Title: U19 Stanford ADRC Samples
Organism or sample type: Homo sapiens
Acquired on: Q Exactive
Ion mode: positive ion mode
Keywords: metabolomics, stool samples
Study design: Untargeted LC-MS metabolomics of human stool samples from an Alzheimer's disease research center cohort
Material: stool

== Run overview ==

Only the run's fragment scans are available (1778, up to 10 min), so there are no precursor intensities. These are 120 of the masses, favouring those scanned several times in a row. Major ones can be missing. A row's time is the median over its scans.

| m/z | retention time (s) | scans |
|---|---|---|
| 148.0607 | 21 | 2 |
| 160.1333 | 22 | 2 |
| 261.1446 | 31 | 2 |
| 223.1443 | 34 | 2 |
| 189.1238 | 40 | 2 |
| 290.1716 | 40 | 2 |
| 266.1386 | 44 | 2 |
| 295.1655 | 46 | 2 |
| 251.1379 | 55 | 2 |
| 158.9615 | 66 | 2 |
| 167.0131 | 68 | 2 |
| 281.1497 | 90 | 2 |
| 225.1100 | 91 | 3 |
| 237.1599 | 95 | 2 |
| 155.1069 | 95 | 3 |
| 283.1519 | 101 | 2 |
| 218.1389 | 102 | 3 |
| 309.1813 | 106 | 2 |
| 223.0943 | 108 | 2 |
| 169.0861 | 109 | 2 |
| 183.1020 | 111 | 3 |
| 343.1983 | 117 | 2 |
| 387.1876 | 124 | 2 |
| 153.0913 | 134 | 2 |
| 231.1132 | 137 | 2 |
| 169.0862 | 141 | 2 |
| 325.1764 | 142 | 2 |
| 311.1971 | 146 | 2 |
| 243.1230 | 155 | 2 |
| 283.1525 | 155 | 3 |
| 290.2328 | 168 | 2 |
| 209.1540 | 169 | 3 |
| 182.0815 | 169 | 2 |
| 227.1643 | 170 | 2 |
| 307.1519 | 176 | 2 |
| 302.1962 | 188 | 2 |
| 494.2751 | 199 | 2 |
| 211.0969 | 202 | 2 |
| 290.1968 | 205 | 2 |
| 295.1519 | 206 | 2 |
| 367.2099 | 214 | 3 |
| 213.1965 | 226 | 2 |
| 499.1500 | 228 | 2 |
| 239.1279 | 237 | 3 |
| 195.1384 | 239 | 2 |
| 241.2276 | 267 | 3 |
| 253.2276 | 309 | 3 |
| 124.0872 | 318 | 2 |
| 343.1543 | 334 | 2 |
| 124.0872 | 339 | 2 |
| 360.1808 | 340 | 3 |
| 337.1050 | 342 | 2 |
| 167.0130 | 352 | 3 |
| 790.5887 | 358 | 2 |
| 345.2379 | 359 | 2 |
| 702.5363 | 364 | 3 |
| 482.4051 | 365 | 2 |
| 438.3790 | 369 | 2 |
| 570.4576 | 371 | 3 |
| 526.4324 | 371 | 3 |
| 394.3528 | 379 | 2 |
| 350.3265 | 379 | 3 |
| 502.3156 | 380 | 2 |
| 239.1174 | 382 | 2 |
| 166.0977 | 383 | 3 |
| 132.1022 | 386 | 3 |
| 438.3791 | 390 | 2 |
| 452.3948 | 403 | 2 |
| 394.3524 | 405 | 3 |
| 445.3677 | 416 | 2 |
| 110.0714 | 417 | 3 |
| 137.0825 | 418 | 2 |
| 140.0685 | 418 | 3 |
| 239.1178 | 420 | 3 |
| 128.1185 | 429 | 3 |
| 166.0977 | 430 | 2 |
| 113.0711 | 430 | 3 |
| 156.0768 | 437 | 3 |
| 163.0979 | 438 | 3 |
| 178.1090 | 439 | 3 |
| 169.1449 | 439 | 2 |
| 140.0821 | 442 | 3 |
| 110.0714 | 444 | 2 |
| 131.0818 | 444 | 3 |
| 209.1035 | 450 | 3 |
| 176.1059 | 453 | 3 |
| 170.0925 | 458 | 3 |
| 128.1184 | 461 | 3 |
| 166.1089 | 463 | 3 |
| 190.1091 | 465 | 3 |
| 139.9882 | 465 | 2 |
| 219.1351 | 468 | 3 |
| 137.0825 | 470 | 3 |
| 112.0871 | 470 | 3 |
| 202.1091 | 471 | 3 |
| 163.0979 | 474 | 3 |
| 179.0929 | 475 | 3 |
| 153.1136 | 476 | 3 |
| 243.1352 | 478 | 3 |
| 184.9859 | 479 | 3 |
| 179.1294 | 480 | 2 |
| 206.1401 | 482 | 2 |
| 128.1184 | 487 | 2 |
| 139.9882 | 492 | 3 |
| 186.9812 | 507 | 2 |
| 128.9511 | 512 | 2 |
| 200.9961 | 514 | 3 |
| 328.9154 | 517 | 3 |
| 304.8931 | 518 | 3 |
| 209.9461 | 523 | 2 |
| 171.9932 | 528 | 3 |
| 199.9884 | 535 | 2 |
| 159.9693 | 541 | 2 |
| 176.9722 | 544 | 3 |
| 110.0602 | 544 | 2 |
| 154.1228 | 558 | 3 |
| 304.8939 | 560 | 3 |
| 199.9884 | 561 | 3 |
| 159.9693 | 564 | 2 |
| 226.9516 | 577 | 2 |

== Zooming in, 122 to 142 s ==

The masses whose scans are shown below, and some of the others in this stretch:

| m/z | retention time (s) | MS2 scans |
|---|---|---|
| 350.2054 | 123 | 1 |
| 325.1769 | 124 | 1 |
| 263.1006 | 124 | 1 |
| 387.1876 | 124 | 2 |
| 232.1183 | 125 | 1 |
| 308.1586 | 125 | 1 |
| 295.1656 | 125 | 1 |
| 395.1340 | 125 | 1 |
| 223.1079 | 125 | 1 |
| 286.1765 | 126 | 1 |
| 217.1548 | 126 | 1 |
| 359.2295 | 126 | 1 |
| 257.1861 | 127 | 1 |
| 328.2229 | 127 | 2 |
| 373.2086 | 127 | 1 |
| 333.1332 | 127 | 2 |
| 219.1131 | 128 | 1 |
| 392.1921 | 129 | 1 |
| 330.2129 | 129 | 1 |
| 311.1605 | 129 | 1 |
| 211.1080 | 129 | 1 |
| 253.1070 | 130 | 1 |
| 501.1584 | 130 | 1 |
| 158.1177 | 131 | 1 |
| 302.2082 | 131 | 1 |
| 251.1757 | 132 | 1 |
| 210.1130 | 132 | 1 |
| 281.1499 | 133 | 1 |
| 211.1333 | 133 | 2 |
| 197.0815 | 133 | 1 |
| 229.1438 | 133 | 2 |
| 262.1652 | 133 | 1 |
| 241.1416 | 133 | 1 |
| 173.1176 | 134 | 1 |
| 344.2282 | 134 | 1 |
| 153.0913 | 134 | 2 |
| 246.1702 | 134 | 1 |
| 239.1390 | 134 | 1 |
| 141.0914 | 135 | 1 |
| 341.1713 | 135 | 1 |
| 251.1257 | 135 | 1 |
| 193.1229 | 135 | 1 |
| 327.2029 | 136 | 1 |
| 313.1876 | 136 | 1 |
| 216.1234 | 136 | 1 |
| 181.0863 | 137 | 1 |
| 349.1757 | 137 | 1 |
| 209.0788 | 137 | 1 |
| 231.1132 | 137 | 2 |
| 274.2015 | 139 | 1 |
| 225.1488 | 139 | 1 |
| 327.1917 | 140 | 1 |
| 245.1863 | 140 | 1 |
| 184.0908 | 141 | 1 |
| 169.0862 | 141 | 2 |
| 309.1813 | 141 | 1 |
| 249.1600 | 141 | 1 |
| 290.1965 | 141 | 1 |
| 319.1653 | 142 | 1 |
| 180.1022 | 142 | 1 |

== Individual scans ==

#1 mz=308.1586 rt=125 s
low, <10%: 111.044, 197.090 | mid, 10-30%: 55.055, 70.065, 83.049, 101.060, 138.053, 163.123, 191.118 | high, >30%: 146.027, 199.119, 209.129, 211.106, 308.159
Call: Likely formula C13H23N3O4 ([M+Na]+, ion C13H23N3NaO4+). This scan alone may not settle the call.
Peak assignments:
m/z 55.055 C4H7+
m/z 70.065 C4H8N+
m/z 83.049 C5H7O+
m/z 101.060 C5H9O2+
m/z 111.044 C6H7O2+
m/z 138.053 C5H9NNaO2+
m/z 163.123 C10H15N2+
m/z 191.118 C11H15N2O+
m/z 197.090 C7H14N2NaO3+
m/z 209.129 C11H17N2O2+
m/z 211.106 C8H16N2NaO3+
m/z 308.159 precursor

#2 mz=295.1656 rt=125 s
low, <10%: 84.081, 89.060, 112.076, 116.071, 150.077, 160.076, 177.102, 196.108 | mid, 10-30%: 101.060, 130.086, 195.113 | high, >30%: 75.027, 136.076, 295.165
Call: Best ion formula, uncertain: C15H23N2O4+. Likely class: Carboxylic acids and derivatives.
Peak assignments:
m/z 84.081 C5H10N+
m/z 101.060 C5H9O2+
m/z 112.076 C6H10NO+
m/z 116.071 C5H10NO2+
m/z 130.086 C6H12NO2+
m/z 136.076 C8H10NO+
m/z 160.076 C10H10NO+
m/z 177.102 C10H13N2O+
m/z 195.113 C10H15N2O2+
m/z 295.165 precursor

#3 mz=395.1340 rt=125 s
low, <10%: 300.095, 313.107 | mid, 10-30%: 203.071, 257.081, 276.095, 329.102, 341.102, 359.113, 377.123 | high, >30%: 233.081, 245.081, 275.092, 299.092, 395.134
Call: Neutral formula C19H22O9 ([M+H]+); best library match aloesin, SMILES CC(=O)Cc1cc(=O)c2c(C)cc(O)c(C3OC(CO)C(O)C(O)C3O)c2o1. Belongs to Organic oxygen compounds > Organooxygen compounds.
Peak assignments:
m/z 203.071 C12H11O3+
m/z 233.081 C13H13O4+ from *c1c(O)cc(C)c2c(=O)cc(CC(C)=O)oc12
m/z 245.081 C14H13O4+
m/z 257.081 C15H13O4+
m/z 275.092 C15H15O5+
m/z 299.092 C17H15O5+
m/z 313.107 C18H17O5+
m/z 329.102 C18H17O6+
m/z 341.102 C19H17O6+
m/z 359.113 C19H19O7+
m/z 377.123 C19H21O8+
m/z 395.134 precursor

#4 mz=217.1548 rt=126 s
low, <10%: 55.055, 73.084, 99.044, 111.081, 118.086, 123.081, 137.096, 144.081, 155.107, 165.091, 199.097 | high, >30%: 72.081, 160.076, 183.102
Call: Likely formula C10H20N2O3 ([M+H]+, ion C10H21N2O3+). Likely class: Carboxylic acids and derivatives.
Peak assignments:
m/z 55.055 C4H7+
m/z 72.081 C4H10N+
m/z 99.044 C5H7O2+
m/z 111.081 C7H11O+
m/z 118.086 C5H12NO2+
m/z 123.081 C8H11O+
m/z 137.096 C9H13O+
m/z 155.107 C9H15O2+

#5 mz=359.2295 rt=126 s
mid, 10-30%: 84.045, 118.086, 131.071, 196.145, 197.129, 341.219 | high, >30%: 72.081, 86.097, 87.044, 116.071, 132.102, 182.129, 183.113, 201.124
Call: Likely formula C16H30N4O5 ([M+H]+, ion C16H31N4O5+).
Peak assignments:
m/z 72.081 C4H10N+
m/z 84.045 C4H6NO+
m/z 86.097 C5H12N+
m/z 87.044 C4H7O2+
m/z 116.071 C5H10NO2+
m/z 118.086 C5H12NO2+
m/z 131.071 C6H11O3+
m/z 132.102 C6H14NO2+
m/z 182.129 C9H16N3O+
m/z 183.113 C9H15N2O2+
m/z 196.145 C10H18N3O+
m/z 197.129 C10H17N2O2+
m/z 201.124 C9H17N2O3+
m/z 341.219 C16H29N4O4+

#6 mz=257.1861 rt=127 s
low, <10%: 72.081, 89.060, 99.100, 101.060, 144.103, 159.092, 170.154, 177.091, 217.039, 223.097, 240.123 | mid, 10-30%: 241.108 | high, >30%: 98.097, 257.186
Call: Likely formula C13H24N2O3 ([M+H]+, ion C13H25N2O3+). Likely class: Carboxylic acids and derivatives. This scan alone may not settle the call.
Possible structures for C13H24N2O3 [M+H]+ (probability):
3-methyl-2-(3-piperidin-1-ylpropanoylamino)butanoic acid, CC(C)C(NC(=O)CCN1CCCCC1)C(=O)O 8%
4-methyl-2-[(2-piperidin-1-ylacetyl)amino]pentanoic acid, CC(C)CC(NC(=O)CN1CCCCC1)C(=O)O 6%
3-methyl-2-[(2-piperidin-1-ylacetyl)amino]pentanoic acid, CCC(C)C(NC(=O)CN1CCCCC1)C(=O)O 4%
something else 82%
Peak assignments:
m/z 72.081 C4H10N+
m/z 98.097 C6H12N+
m/z 101.060 C5H9O2+
m/z 144.103 C7H14NO2+
m/z 159.092 C10H11N2+
m/z 170.154 C10H20NO+
m/z 257.186 precursor

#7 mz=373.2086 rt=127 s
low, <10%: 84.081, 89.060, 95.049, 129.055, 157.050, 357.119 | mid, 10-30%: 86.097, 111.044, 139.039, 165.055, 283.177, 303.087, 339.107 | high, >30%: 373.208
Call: Fragments with one fitting formula: 139.039 C7H7O3+, 129.055 C6H9O3+, 111.044 C6H7O2+, 95.049 C6H7O+, 89.060 C4H9O2+, 86.097 C5H12N+, 84.081 C5H10N+. Often a marker: 89.060 (polyethylene glycol unit), 86.097 (leucine or isoleucine immonium), 84.081 (lysine or pipecolate immonium); isomers are possible. No formula scored well. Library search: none.

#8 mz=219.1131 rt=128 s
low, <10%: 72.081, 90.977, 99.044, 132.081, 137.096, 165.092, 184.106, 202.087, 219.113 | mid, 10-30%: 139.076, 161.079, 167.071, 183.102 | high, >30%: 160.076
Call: [M+H]+ of C12H14N2O2; probably N-Acetylserotonin, CC(=O)NCCc1c[nH]c2ccc(O)cc12 or a near isomer. Likely class: Indoles and derivatives.
Possible structures for C12H14N2O2 [M+H]+ (probability):
N-Acetylserotonin, CC(=O)NCCc1c[nH]c2ccc(O)cc12 34%
something else 66%
Peak assignments:
m/z 139.076 C8H11O2+
m/z 160.076 C10H10NO+
m/z 165.092 C10H13O2+
m/z 202.087 C12H12NO2+
m/z 219.113 precursor

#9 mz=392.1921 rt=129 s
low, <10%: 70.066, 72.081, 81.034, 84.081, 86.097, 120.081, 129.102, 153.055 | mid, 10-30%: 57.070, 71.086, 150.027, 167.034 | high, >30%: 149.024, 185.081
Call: Best ion formula, uncertain: C17H30NO9+.
Peak assignments:
m/z 57.070 C4H9+
m/z 71.086 C5H11+
m/z 81.034 C5H5O+
m/z 149.024 C8H5O3+
m/z 153.055 C8H9O3+
m/z 167.034 C8H7O4+
m/z 185.081 C9H13O4+

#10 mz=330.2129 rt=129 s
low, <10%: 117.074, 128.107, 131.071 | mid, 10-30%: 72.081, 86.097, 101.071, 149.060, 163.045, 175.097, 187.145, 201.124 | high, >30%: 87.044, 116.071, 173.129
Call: Best ion formula, uncertain: C14H28N5O4+. This spectrum alone may not be enough to confirm it.
Peak assignments:
m/z 72.081 C4H10N+
m/z 86.097 C5H12N+
m/z 87.044 C4H7O2+
m/z 101.071 C4H9N2O+
m/z 116.071 C5H10NO2+
m/z 128.107 C7H14NO+
m/z 131.071 C6H11O3+
m/z 149.060 C9H9O2+
m/z 173.129 C8H17N2O2+
m/z 175.097 C8H15O4+
m/z 187.145 C9H19N2O2+
m/z 201.124 C9H17N2O3+

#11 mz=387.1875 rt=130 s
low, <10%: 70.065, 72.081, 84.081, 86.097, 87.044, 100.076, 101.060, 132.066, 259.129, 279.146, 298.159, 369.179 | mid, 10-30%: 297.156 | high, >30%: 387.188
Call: Best ion formula, uncertain: C16H27N4O7+.
Peak assignments:
m/z 70.065 C4H8N+
m/z 72.081 C4H10N+
m/z 84.081 C5H10N+
m/z 86.097 C5H12N+
m/z 87.044 C4H7O2+
m/z 100.076 C5H10NO+
m/z 101.060 C5H9O2+
m/z 132.066 C5H10NO3+
m/z 259.129 C11H19N2O5+
m/z 279.146 C13H19N4O3+
m/z 297.156 C13H21N4O4+
m/z 369.179 C16H25N4O6+
m/z 387.188 precursor

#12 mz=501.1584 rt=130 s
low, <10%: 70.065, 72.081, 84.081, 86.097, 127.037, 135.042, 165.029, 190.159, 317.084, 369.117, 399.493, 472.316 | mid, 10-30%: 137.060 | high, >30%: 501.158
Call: Losses from the precursor: C5H8O4 to 369.117. Fragments with one fitting formula: 86.097 C5H12N+, 84.081 C5H10N+, 72.081 C4H10N+, 70.065 C4H8N+. Often a marker: 86.097 (leucine or isoleucine immonium), 84.081 (lysine or pipecolate immonium), 70.065 (proline immonium); isomers are possible. No formula scored well. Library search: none.

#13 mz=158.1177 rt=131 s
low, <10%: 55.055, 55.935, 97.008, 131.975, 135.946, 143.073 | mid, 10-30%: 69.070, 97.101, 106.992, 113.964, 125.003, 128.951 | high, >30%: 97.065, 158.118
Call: Likely formula C8H15NO2 ([M+H]+, ion C8H16NO2+).

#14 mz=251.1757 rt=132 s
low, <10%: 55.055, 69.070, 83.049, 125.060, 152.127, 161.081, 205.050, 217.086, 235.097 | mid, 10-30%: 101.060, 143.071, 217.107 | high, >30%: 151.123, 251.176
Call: Composition C14H23N2O2+; not identified further. This scan alone may not settle the call.
Peak assignments:
m/z 55.055 C4H7+
m/z 69.070 C5H9+
m/z 83.049 C5H7O+
m/z 101.060 C5H9O2+
m/z 125.060 C7H9O2+
m/z 151.123 C9H15N2+
m/z 251.176 precursor

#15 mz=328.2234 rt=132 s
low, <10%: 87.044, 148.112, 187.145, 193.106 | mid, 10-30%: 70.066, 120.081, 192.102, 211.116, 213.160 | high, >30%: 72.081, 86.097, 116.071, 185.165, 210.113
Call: Likely formula C16H29N3O4 ([M+H]+, ion C16H30N3O4+). Likely class: Carboxylic acids and derivatives.
Possible structures for C16H29N3O4 [M+H]+ (probability):
Ile-Val-Pro, CCC(C)C(N)C(=O)NC(C(=O)N1CCCC1C(=O)O)C(C)C 10%
Val-Ile-Pro, CCC(C)C(NC(=O)C(N)C(C)C)C(=O)N1CCCC1C(=O)O 8%
Leu-Val-Pro, CC(C)CC(N)C(=O)NC(C(=O)N1CCCC1C(=O)O)C(C)C 6%
Val-Leu-Pro, CC(C)CC(NC(=O)C(N)C(C)C)C(=O)N1CCCC1C(=O)O 4%
something else 72%
Peak assignments:
m/z 70.066 C4H8N+
m/z 72.081 C4H10N+
m/z 86.097 C5H12N+
m/z 87.044 C4H7O2+
m/z 116.071 C5H10NO2+
m/z 120.081 C8H10N+
m/z 148.112 C10H14N+
m/z 185.165 C10H21N2O+
m/z 187.145 C9H19N2O2+
m/z 210.113 C11H16NO3+
m/z 213.160 C11H21N2O2+

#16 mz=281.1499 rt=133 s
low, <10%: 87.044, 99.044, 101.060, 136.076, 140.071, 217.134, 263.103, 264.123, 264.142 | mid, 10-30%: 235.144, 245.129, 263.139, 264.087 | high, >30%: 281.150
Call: Likely formula C14H20N2O4 ([M+H]+, ion C14H21N2O4+).
Peak assignments:
m/z 87.044 C4H7O2+
m/z 99.044 C5H7O2+
m/z 101.060 C5H9O2+
m/z 136.076 C8H10NO+
m/z 140.071 C7H10NO2+
m/z 217.134 C13H17N2O+
m/z 235.144 C13H19N2O2+
m/z 245.129 C14H17N2O2+
m/z 263.139 C14H19N2O3+
m/z 264.123 C14H18NO4+
m/z 281.150 precursor

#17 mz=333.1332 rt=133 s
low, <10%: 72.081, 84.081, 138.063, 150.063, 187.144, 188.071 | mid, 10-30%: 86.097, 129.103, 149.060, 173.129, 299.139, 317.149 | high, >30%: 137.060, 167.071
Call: Possibly a dimer of the ion at 167.071. Fragments with one fitting formula: 173.129 C8H17N2O2+, 137.060 C8H9O2+, 129.103 C6H13N2O+, 86.097 C5H12N+, 84.081 C5H10N+, 72.081 C4H10N+. No formula scored well. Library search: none.

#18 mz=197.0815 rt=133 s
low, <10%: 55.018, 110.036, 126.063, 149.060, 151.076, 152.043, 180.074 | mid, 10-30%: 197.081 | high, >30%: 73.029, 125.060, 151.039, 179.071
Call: [M+H]+ of C10H12O4; best candidate, uncertain: beta-Hydroxypropiovanillone, COc1cc(C(=O)CCO)ccc1O. Likely class: Organooxygen compounds.
Possible structures for C10H12O4 [M+H]+ (probability):
beta-Hydroxypropiovanillone, COc1cc(C(=O)CCO)ccc1O 57%
3-hydroxy-1-(3-hydroxy-4-methoxyphenyl)propan-1-one, COc1ccc(C(=O)CCO)cc1O 3%
something else 40%
Peak assignments:
m/z 73.029 C3H5O2+
m/z 125.060 C7H9O2+
m/z 151.039 C8H7O3+
m/z 151.076 C9H11O2+
m/z 179.071 C10H11O3+
m/z 197.081 precursor

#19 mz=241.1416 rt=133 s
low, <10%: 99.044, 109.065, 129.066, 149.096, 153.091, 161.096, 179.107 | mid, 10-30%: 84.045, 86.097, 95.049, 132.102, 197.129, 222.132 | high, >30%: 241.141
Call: Fragments with one fitting formula: 132.102 C6H14NO2+, 95.049 C6H7O+, 86.097 C5H12N+. Often a marker: 86.097 (leucine or isoleucine immonium); isomers are possible. No formula scored well. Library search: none.

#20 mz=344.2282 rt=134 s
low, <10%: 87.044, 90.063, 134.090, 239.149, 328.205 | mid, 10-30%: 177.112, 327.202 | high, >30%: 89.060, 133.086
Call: Best structure, with high confidence: heptaethylene glycol, OCCOCCOCCOCCOCCOCCOCCO (C14H30O8, [M+NH4]+). Likely class: Organooxygen compounds.
Possible structures for C14H30O8 [M+NH4]+ (probability):
heptaethylene glycol, OCCOCCOCCOCCOCCOCCOCCO 96%
something else 4%
Peak assignments:
m/z 89.060 C4H9O2+ from *CCOCCO
m/z 133.086 C6H13O3+ from *CCOCCOCCO
m/z 177.112 C8H17O4+ from *CCOCCOCCOCCO
m/z 327.202 C14H31O8+

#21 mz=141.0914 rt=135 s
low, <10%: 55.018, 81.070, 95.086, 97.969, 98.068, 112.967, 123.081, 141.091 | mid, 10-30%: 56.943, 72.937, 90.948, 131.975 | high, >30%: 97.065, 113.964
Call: Elutes with scan 13, and together they fit one molecule, C8H15NO2, as [M+H]+ there and [M+H-NH3]+ here. That would make the ion C8H13O2+.

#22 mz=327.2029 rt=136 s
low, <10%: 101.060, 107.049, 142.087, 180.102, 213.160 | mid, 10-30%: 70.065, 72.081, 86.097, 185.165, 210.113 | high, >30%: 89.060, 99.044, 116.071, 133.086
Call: Elutes with scan 20, and together they fit one molecule, C14H30O8, as [M+NH4]+ there and [M+H]+ here. Going by this scan only: Tentative formulas, best first: C15H27N4O4+ 0.71. Top candidate: [M+H]+ of C15H26N4O4. If C15H27N4O4+: assigned product ions: 213.160 C11H21N2O2+, 210.113 C11H16NO3+, 185.165 C10H21N2O+, 180.102 C10H14NO2+, 142.087 C7H12NO2+, 116.071 C5H10NO2+, 107.049 C7H7O+, 101.060 C5H9O2+, 99.044 C5H7O2+, 86.097 C5H12N+, 72.081 C4H10N+, 70.065 C4H8N+. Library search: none.

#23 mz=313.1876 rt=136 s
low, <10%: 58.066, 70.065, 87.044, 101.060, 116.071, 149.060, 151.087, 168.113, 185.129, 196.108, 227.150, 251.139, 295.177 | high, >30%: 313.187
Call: Best ion formula, uncertain: C14H25N4O4+.
Peak assignments:
m/z 58.066 C3H8N+
m/z 70.065 C4H8N+
m/z 87.044 C4H7O2+
m/z 101.060 C5H9O2+
m/z 116.071 C5H10NO2+
m/z 149.060 C9H9O2+
m/z 151.087 C8H11N2O+
m/z 168.113 C8H14N3O+
m/z 185.129 C9H17N2O2+
m/z 196.108 C9H14N3O2+
m/z 227.150 C10H19N4O2+
m/z 251.139 C13H19N2O3+
m/z 295.177 C14H23N4O3+
m/z 313.187 precursor

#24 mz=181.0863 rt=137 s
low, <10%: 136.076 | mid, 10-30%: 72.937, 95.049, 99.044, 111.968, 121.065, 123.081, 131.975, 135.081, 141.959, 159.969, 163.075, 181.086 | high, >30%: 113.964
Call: Best ion formula, uncertain: C10H13O3+. Some main peaks are unassigned, so the spectrum may be mixed.

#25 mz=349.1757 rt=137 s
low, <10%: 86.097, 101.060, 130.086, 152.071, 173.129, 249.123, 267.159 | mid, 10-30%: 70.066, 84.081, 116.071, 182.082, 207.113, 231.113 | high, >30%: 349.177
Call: Best ion formula, uncertain: C18H25N2O5+.
Peak assignments:
m/z 70.066 C4H8N+
m/z 84.081 C5H10N+
m/z 86.097 C5H12N+
m/z 101.060 C5H9O2+
m/z 116.071 C5H10NO2+
m/z 130.086 C6H12NO2+
m/z 152.071 C8H10NO2+
m/z 173.129 C8H17N2O2+
m/z 182.082 C9H12NO3+
m/z 207.113 C11H15N2O2+
m/z 231.113 C13H15N2O2+
m/z 249.123 C13H17N2O3+
m/z 267.159 C15H23O4+
m/z 349.177 precursor

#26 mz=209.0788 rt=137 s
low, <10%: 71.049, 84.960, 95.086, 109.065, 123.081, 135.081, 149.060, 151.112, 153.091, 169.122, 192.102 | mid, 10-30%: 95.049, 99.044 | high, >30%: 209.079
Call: Best ion formula, uncertain: C9H14NaO4+. Possibly formed in the source.
Peak assignments:
m/z 71.049 C4H7O+
m/z 95.049 C6H7O+
m/z 95.086 C7H11+
m/z 99.044 C5H7O2+
m/z 109.065 C7H9O+
m/z 123.081 C8H11O+
m/z 135.081 C9H11O+
m/z 149.060 C9H9O2+
m/z 209.079 precursor

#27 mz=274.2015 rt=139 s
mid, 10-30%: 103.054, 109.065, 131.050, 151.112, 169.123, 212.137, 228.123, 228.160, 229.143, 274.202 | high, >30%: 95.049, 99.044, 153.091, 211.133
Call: Best ion formula, uncertain: C14H28NO4+.
Peak assignments:
m/z 95.049 C6H7O+
m/z 99.044 C5H7O2+
m/z 103.054 C8H7+
m/z 109.065 C7H9O+
m/z 131.050 C9H7O+
m/z 169.123 C10H17O2+
m/z 211.133 C12H19O3+
m/z 228.160 C12H22NO3+
m/z 229.143 C12H21O4+
m/z 274.202 precursor

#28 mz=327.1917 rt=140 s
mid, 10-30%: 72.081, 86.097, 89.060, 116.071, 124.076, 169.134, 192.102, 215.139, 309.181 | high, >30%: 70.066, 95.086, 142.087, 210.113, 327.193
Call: Likely formula C16H26N2O5 ([M+H]+, ion C16H27N2O5+). Likely class: Carboxylic acids and derivatives.
Peak assignments:
m/z 70.066 C4H8N+
m/z 72.081 C4H10N+
m/z 86.097 C5H12N+
m/z 89.060 C4H9O2+
m/z 95.086 C7H11+
m/z 116.071 C5H10NO2+
m/z 124.076 C7H10NO+
m/z 142.087 C7H12NO2+
m/z 169.134 C9H17N2O+
m/z 192.102 C11H14NO2+
m/z 210.113 C11H16NO3+
m/z 215.139 C10H19N2O3+
m/z 309.181 C16H25N2O4+
m/z 327.193 precursor

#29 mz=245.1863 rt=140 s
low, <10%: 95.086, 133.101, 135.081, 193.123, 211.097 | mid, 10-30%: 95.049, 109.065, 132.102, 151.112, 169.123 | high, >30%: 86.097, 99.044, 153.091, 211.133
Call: Likely formula C12H24N2O3 ([M+H]+, ion C12H25N2O3+). Likely class: Carboxylic acids and derivatives.
Possible structures for C12H24N2O3 [M+H]+ (probability):
H-Leu-Ile-OH, CCC(C)C(NC(=O)C(N)CC(C)C)C(=O)O 6%
Leucylleucine, CC(C)CC(N)C(=O)NC(CC(C)C)C(=O)O 5%
something else 89%
Peak assignments:
m/z 86.097 C5H12N+
m/z 95.049 C6H7O+
m/z 95.086 C7H11+
m/z 99.044 C5H7O2+
m/z 109.065 C7H9O+
m/z 132.102 C6H14NO2+
m/z 133.101 C10H13+
m/z 135.081 C9H11O+
m/z 151.112 C10H15O+
m/z 153.091 C9H13O2+
m/z 169.123 C10H17O2+

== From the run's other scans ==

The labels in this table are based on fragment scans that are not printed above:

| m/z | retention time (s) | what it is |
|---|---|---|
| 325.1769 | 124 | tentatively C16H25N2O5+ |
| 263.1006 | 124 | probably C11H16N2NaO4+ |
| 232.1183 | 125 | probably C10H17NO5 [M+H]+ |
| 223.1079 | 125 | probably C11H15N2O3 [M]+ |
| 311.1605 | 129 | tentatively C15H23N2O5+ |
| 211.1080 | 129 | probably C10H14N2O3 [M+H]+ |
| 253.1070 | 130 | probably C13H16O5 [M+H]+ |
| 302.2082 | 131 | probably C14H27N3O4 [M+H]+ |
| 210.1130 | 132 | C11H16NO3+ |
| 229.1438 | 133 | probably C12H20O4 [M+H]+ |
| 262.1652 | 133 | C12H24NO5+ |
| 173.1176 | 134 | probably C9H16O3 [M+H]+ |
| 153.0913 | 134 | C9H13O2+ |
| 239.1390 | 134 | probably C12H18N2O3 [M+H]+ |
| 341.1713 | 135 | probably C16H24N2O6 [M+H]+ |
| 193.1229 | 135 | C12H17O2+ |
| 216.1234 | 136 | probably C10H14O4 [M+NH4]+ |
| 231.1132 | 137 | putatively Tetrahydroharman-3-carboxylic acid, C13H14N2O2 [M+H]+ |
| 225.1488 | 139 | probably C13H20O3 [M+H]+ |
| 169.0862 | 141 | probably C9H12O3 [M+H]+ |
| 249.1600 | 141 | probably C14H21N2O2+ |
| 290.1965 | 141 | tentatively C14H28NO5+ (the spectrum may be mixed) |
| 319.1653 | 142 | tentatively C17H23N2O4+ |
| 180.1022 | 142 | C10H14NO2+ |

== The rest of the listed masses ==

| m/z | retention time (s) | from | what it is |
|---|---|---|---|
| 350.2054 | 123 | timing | probably [M+Na]+ of the molecule that gives 328.2229 (C16H29N3O4) |
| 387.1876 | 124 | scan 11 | tentatively C16H27N4O7+ |
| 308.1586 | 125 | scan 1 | probably C13H23N3O4 [M+Na]+ |
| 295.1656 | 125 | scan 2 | tentatively C15H23N2O4+ |
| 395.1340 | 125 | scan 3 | putatively aloesin, C19H22O9 [M+H]+ |
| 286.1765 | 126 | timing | probably [M+H]+ of the molecule that gives 308.1586 (C13H23N3O4) |
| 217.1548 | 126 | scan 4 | probably C10H20N2O3 [M+H]+ |
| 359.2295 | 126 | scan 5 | probably C16H30N4O5 [M+H]+ |
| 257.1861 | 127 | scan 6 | probably C13H24N2O3 [M+H]+ |
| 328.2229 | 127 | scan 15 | probably C16H29N3O4 [M+H]+ |
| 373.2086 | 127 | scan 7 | not assigned |
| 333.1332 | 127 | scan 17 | not assigned |
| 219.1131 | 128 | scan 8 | likely N-Acetylserotonin or an isomer, C12H14N2O2 [M+H]+ |
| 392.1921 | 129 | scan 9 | tentatively C17H30NO9+ |
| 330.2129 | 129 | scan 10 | tentatively C14H28N5O4+ |
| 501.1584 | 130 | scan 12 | not assigned |
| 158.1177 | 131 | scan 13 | probably C8H15NO2 [M+H]+ |
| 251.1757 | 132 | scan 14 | probably C14H23N2O2+ |
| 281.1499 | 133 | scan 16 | probably C14H20N2O4 [M+H]+ |
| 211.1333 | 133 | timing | probably [M+H-H2O]+ of the molecule that gives 229.1438 (C12H20O4) |
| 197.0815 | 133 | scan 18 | tentatively beta-Hydroxypropiovanillone, C10H12O4 [M+H]+ |
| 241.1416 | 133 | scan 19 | not assigned |
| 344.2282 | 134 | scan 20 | heptaethylene glycol, C14H30O8 [M+NH4]+, usually a lab contaminant |
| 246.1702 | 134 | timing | probably [M+NH4]+ of the molecule that gives 229.1438 (C12H20O4) |
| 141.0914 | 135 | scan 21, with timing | probably [M+H-NH3]+ of the molecule that gives 158.1177 (C8H15NO2) |
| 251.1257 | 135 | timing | probably [M+Na]+ of the molecule that gives 229.1438 (C12H20O4) |
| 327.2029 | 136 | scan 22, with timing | probably [M+H]+ of the molecule that gives 344.2282 (heptaethylene glycol), usually a lab contaminant |
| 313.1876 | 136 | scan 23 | tentatively C14H25N4O4+ |
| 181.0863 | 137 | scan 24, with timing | probably [M+H-H2O]+ of the molecule that gives 216.1234 (C10H14O4) |
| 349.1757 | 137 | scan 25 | tentatively C18H25N2O5+ |
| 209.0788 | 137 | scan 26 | tentatively C9H14NaO4+ |
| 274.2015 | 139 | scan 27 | tentatively C14H28NO4+ |
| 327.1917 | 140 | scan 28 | probably C16H26N2O5 [M+H]+ |
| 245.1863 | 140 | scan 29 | probably C12H24N2O3 [M+H]+ |
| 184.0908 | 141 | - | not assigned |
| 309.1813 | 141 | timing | probably [M+H-H2O]+ of the molecule that gives 327.1917 (C16H26N2O5) |

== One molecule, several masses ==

- At 125 s, 2 masses probably come from one molecule, C13H23N3O4: 308.1586 [M+Na]+ and 286.1765 [M+H]+.
- At 127 s, 2 masses probably come from one molecule, C16H29N3O4: 328.2229 [M+H]+ and 350.2054 [M+Na]+.
- At 131 s, 2 masses probably come from one molecule, C8H15NO2: 158.1177 [M+H]+ and 141.0914 [M+H-NH3]+.
- At 133 s, 4 masses probably come from one molecule, C12H20O4: 229.1438 [M+H]+, 251.1257 [M+Na]+, 246.1702 [M+NH4]+ and 211.1333 [M+H-H2O]+.
- At 134 s, 2 masses probably come from one molecule, heptaethylene glycol (C14H30O8), usually a lab contaminant: 344.2282 [M+NH4]+ and 327.2029 [M+H]+.
- At 136 s, 2 masses probably come from one molecule, C10H14O4: 216.1234 [M+NH4]+ and 181.0863 [M+H-H2O]+.
- At 140 s, 2 masses probably come from one molecule, C16H26N2O5: 327.1917 [M+H]+ and 309.1813 [M+H-H2O]+.